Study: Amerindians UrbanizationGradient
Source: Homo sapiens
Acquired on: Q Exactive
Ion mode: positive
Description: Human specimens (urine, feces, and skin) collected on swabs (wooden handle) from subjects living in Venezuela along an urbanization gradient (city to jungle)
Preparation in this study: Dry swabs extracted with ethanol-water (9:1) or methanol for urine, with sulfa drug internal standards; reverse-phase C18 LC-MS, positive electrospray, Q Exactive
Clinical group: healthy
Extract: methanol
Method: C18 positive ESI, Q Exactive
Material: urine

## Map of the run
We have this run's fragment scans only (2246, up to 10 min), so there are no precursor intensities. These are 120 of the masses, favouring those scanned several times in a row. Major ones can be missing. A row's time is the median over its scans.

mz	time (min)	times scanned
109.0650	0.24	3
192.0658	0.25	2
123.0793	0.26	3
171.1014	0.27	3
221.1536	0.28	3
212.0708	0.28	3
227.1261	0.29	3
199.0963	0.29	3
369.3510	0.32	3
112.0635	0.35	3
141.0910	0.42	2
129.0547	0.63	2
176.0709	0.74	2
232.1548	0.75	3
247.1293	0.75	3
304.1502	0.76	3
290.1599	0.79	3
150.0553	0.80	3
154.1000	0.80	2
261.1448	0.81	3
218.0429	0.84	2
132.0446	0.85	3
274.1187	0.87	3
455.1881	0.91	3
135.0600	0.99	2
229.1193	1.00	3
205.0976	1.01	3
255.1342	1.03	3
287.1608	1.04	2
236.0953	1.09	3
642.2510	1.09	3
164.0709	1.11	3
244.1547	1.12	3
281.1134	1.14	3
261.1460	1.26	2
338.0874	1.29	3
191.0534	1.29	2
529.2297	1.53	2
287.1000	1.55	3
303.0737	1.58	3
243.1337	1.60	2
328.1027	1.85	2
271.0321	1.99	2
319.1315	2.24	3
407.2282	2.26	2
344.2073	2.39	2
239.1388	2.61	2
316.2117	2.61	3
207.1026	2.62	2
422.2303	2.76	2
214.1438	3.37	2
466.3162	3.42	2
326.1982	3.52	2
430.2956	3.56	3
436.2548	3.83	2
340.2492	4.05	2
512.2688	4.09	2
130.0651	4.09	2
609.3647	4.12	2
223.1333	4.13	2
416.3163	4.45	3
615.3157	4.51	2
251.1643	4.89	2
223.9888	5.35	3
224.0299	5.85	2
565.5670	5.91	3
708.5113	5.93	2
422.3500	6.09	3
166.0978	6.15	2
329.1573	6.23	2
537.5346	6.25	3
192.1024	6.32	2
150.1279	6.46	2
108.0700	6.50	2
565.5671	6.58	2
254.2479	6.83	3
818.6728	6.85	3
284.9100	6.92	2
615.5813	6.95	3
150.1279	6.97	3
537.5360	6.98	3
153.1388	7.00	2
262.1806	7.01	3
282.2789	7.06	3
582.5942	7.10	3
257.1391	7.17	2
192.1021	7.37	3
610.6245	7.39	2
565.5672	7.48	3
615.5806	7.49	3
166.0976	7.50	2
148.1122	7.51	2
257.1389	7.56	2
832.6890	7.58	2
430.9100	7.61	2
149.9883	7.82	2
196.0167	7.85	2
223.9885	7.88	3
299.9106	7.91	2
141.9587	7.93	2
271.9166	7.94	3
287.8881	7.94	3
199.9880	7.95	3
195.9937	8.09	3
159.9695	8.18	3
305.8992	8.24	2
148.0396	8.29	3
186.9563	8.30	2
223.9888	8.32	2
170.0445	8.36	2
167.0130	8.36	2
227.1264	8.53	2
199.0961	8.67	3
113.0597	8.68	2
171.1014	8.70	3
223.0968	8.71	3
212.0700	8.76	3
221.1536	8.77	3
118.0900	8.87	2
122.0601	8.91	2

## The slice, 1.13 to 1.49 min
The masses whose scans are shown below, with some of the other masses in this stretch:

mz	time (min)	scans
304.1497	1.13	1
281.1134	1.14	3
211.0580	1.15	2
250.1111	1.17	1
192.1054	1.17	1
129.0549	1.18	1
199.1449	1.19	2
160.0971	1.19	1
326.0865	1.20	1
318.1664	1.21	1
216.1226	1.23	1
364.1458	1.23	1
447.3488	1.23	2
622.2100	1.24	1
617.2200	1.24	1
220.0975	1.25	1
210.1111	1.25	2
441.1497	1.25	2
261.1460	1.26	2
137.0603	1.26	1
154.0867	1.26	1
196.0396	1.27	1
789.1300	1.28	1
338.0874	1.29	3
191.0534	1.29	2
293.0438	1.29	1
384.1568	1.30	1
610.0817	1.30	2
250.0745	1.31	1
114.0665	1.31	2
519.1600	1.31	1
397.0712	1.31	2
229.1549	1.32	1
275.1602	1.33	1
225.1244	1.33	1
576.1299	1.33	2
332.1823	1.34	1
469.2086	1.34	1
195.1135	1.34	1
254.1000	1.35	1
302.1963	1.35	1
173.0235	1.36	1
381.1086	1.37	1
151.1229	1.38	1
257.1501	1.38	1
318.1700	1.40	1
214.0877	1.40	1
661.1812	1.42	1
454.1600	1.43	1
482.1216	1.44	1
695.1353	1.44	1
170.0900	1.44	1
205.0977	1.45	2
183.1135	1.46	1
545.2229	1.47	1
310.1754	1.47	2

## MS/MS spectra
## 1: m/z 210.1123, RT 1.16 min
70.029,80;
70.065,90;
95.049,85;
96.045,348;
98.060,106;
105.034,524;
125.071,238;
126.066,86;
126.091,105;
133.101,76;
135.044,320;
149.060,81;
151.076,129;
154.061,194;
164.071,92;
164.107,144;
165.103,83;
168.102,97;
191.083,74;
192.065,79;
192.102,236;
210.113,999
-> Ion formula C11H16NO3+; adduct and structure open. (p = 0.99)

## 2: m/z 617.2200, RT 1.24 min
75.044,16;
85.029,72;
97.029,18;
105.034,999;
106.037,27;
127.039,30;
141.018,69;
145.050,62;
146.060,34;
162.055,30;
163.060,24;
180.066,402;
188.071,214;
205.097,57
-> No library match. Formula candidates: C26H37N2O15+, score 0.13. Small ions: 85.029 C4H5O2+.

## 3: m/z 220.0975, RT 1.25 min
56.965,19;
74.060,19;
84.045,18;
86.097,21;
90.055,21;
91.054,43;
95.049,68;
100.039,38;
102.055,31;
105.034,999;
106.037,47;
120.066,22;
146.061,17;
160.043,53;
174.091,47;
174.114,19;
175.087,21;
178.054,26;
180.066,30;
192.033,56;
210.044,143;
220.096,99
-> Assigned ions: 174.091 C11H12NO+, 105.034 C7H5O+, 95.049 C6H7O+, 91.054 C7H7+. Ion formula C12H14NO3+; adduct and structure open. (p = 0.99)

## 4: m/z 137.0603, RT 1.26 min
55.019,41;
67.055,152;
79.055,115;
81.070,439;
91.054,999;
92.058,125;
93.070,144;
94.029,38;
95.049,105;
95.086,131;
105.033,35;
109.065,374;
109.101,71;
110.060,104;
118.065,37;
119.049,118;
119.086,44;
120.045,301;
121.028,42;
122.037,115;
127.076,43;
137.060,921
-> Fragment formulas: 91.054 C7H7+, 81.070 C6H9+. Ion formula C8H9O2+; adduct and structure open. (p = 1.00)

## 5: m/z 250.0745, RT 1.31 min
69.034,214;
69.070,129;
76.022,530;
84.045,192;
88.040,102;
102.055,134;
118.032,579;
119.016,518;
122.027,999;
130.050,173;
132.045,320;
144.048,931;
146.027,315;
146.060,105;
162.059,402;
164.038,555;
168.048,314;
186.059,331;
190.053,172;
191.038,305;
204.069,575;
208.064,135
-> Ion C9H16NO5S+, likely [M+H]+ of C9H15NO5S; structure open. (p = 1.00). Class: Carboxylic acids and derivatives.
Structure candidates for C9H15NO5S [M+H]+, most likely first:
  3-[(2R)-2-acetamido-2-carboxyethyl]sulfanylbutanoic acid, CC(=O)NC(CSC(C)CC(=O)O)C(=O)O, p=35%
  CC(=O)NC(CSCC(C)C(=O)O)C(=O)O, p=11%
  not listed, p=54%

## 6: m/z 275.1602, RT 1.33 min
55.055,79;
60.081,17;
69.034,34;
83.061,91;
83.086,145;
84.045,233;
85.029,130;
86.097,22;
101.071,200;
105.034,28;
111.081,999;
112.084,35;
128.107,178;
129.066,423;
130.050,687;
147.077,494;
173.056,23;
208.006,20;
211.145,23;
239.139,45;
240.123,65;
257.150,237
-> Ion C12H23N2O5+, likely [M+H]+ of C12H22N2O5; structure open. (p = 0.99)

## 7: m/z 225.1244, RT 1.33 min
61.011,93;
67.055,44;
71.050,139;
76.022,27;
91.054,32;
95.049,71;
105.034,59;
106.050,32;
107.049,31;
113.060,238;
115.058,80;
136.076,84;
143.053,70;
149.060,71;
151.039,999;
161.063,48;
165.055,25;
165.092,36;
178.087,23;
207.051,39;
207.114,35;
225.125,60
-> Fragments: 151.039 C8H7O3+, 149.060 C9H9O2+, 136.076 C8H10NO+, 113.060 C6H9O2+, 95.049 C6H7O+, 71.050 C4H7O+. Ion C11H17N2O3+, likely [M+H]+ of C11H16N2O3; structure open. (p = 0.77)

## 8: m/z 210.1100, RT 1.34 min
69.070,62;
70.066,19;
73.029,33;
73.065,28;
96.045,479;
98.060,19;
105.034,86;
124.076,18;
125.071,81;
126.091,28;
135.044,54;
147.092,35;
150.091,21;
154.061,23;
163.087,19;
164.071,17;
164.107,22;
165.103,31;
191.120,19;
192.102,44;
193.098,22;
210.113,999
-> Ion C11H16NO3+, likely [M+H]+ of C11H15NO3; structure open. (p = 0.83)

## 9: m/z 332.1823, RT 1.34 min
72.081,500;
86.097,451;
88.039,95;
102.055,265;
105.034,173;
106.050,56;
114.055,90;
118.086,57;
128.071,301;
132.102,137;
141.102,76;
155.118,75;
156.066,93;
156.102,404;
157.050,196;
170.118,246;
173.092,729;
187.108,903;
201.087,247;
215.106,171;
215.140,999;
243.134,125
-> Ion C14H26N3O6+, likely [M+H]+ of C14H25N3O6; structure open. (p = 0.89)

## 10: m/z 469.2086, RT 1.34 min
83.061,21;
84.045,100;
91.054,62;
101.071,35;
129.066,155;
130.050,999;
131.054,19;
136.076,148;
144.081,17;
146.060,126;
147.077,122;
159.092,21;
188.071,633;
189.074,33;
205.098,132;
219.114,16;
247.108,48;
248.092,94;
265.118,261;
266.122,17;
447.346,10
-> Tentative composition C24H29N4O6+. (p = 0.76) Class: Carboxylic acids and derivatives.

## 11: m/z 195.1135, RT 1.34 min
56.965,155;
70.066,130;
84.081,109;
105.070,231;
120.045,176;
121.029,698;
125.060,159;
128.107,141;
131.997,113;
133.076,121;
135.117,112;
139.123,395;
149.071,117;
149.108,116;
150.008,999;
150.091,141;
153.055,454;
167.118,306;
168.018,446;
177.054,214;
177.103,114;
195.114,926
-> Tentative composition C10H15N2O2+. (p = 0.53)

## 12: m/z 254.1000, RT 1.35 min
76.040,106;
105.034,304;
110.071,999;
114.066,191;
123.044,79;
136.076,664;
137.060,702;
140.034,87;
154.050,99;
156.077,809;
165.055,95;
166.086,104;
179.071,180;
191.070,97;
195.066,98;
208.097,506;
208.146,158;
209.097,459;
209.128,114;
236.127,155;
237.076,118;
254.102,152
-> Ion formula C10H17NNaO5+; adduct and structure open. Another ion of the same compound would help confirm this.

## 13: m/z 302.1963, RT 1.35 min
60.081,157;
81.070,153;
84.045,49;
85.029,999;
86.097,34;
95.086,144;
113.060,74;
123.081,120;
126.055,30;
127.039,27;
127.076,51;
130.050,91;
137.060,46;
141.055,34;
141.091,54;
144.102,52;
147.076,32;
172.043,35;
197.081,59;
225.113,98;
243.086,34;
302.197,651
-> Fragments: 85.029 C4H5O2+, 60.081 C3H10N+. Lipid: CAR 8:1;O (C15H27NO5, [M+H]+).

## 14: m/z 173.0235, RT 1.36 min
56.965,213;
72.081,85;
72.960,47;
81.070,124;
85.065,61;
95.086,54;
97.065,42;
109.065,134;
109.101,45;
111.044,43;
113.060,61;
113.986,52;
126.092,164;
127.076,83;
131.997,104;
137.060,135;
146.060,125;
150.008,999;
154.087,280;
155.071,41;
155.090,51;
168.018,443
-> Tentative composition C10H5O3+. Possibly formed in the source. Some main peaks are unassigned, so the spectrum may be mixed.

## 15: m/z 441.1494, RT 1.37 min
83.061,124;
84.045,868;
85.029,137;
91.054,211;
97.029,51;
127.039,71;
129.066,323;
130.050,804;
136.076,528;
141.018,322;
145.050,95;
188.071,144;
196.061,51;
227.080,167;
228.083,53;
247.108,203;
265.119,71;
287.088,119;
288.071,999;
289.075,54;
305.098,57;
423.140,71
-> Assigned product ions: 288.071 C11H14NO8+, 141.018 C6H5O4+, 136.076 C8H10NO+, 130.050 C5H8NO3+, 129.066 C5H9N2O2+, 84.045 C4H6NO+. Ion C19H25N2O10+, likely [M+H]+ of C19H24N2O10; structure open. (p = 0.97). Class: Carboxylic acids and derivatives.
Structure candidates for C19H24N2O10 [M+H]+, most likely first:
  NC(=O)CCC(NC(=O)Cc1ccccc1)C(=O)OC1OC(C(=O)O)C(O)C(O)C1O (in silico), p=13%
  not listed, p=87%

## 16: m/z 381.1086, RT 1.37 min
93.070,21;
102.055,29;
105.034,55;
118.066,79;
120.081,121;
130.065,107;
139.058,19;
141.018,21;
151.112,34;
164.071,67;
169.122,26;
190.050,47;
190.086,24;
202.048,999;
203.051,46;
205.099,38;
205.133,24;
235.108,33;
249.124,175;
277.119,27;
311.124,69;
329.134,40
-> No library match. Formula: undetermined. Small ions: 130.065 C9H8N+, 120.081 C8H10N+, 118.066 C8H8N+.

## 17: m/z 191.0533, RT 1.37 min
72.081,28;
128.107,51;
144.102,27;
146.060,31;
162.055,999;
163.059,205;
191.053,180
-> Ion C10H8NO3+, likely [M+H]+ of C10H7NO3; structure open. What was isolated is the M+1 isotope of that ion. (p = 0.91)

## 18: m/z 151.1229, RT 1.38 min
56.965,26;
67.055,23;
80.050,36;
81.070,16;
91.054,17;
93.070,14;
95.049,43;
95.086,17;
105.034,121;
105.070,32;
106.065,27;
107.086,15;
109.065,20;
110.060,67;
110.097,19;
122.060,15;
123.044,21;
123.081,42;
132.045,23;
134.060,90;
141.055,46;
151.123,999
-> Tentative composition C9H15N2+. This spectrum alone may not be enough to confirm it.

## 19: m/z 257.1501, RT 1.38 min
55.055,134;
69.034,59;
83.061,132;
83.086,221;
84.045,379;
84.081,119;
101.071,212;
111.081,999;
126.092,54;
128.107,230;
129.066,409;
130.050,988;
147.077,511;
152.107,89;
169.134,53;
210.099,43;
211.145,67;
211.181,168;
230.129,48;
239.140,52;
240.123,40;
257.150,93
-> Appears at about the same time as scan 6, and the two masses fit one molecule, C12H22N2O5, as [M+H]+ there and [M+H-H2O]+ here. So this ion is probably C12H21N2O4+.

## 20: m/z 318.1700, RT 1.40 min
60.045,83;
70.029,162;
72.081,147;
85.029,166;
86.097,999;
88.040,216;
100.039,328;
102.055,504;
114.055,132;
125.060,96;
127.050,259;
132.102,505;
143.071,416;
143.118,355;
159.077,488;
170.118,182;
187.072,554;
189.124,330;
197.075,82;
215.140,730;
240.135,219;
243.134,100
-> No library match. Formula: undetermined. Small ions: 127.050 C5H7N2O2+, 102.055 C4H8NO2+, 100.039 C4H6NO2+, 88.040 C3H6NO2+, 86.097 C5H12N+. Possible markers: 86.097 (leucine or isoleucine immonium).

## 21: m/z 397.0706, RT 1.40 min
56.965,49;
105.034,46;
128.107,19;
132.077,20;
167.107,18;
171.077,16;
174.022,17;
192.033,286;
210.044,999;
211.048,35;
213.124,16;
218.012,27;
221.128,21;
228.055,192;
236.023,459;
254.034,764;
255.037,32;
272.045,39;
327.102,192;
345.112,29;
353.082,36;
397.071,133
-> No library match. Formula candidates: C16H17N2O8S+, score 0.52. If right, neutral C16H16N2O8S, [M+H]+.

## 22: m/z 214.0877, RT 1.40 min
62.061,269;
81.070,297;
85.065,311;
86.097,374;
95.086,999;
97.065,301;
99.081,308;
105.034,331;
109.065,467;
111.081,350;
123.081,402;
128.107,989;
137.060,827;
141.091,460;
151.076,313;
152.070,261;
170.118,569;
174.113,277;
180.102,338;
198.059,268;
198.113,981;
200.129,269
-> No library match. Formula: undetermined. Small ions: 81.070 C6H9+, 62.061 C2H8NO+.

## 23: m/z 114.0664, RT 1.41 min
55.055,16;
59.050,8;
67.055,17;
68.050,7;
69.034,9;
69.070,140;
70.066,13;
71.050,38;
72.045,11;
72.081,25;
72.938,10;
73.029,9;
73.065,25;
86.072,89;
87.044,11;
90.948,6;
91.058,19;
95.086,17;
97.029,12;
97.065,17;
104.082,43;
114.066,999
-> Tentative composition C4H8N3O+. This spectrum alone may not be enough to confirm it.

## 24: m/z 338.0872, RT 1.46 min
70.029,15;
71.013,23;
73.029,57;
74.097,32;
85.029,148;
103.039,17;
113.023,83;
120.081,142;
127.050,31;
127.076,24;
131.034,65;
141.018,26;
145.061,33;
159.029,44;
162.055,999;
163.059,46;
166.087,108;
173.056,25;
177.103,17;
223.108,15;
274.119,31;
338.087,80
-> Ion C15H16NO8+, likely [M+H]+ of C15H15NO8; structure open. (p = 0.86) Class: Organooxygen compounds.

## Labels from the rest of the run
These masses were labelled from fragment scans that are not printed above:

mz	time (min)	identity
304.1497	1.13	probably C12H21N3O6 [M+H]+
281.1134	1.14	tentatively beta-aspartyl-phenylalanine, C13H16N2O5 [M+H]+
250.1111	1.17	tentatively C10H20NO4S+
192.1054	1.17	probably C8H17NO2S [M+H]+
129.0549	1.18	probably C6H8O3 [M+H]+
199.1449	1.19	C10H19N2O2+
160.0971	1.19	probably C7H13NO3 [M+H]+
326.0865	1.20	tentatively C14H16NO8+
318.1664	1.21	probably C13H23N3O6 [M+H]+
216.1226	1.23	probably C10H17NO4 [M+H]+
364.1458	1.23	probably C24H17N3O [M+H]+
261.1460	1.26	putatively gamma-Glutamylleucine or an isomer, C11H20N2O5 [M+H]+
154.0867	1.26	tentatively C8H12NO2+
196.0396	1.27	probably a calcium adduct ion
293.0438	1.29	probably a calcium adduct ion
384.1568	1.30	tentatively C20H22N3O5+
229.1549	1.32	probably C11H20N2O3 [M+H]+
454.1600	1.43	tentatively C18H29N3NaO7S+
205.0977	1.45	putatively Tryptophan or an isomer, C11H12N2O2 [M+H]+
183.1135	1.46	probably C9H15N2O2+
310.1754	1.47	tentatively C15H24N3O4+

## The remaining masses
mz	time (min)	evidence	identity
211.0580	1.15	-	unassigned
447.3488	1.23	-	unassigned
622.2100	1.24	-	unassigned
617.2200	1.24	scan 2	unassigned
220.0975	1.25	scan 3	C12H14NO3+
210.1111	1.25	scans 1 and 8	probably C11H15NO3 [M+H]+
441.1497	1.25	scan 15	probably C19H24N2O10 [M+H]+
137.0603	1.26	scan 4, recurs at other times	C8H9O2+ (perhaps background, or a peak's tail)
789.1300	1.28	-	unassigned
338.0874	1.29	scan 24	probably C15H15NO8 [M+H]+
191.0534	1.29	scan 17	perhaps an isotope peak of C10H8NO3+
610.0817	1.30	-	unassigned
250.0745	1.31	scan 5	probably C9H15NO5S [M+H]+
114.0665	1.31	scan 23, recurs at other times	tentatively C4H8N3O+ (perhaps background, or a peak's tail)
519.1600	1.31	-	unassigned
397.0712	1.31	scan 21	unassigned
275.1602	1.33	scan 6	probably C12H22N2O5 [M+H]+
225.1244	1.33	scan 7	probably C11H16N2O3 [M+H]+
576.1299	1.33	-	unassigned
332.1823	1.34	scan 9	probably C14H25N3O6 [M+H]+
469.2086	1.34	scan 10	tentatively C24H29N4O6+
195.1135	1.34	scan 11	tentatively C10H15N2O2+
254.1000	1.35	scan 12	probably C10H17NNaO5+
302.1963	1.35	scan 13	CAR 8:1;O, C15H27NO5 [M+H]+
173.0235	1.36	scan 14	tentatively C10H5O3+ (the spectrum may be mixed)
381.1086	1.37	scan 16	unassigned
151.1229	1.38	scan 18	tentatively C9H15N2+
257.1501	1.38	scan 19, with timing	probably [M+H-H2O]+ of the molecule that gives 275.1602 (C12H22N2O5)
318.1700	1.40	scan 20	unassigned
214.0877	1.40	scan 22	unassigned
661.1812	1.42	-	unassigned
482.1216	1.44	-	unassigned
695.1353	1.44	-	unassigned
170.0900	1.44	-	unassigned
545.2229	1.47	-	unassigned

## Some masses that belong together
- At 1.33 min, 2 masses probably come from one molecule, C12H22N2O5: 275.1602 [M+H]+ and 257.1501 [M+H-H2O]+.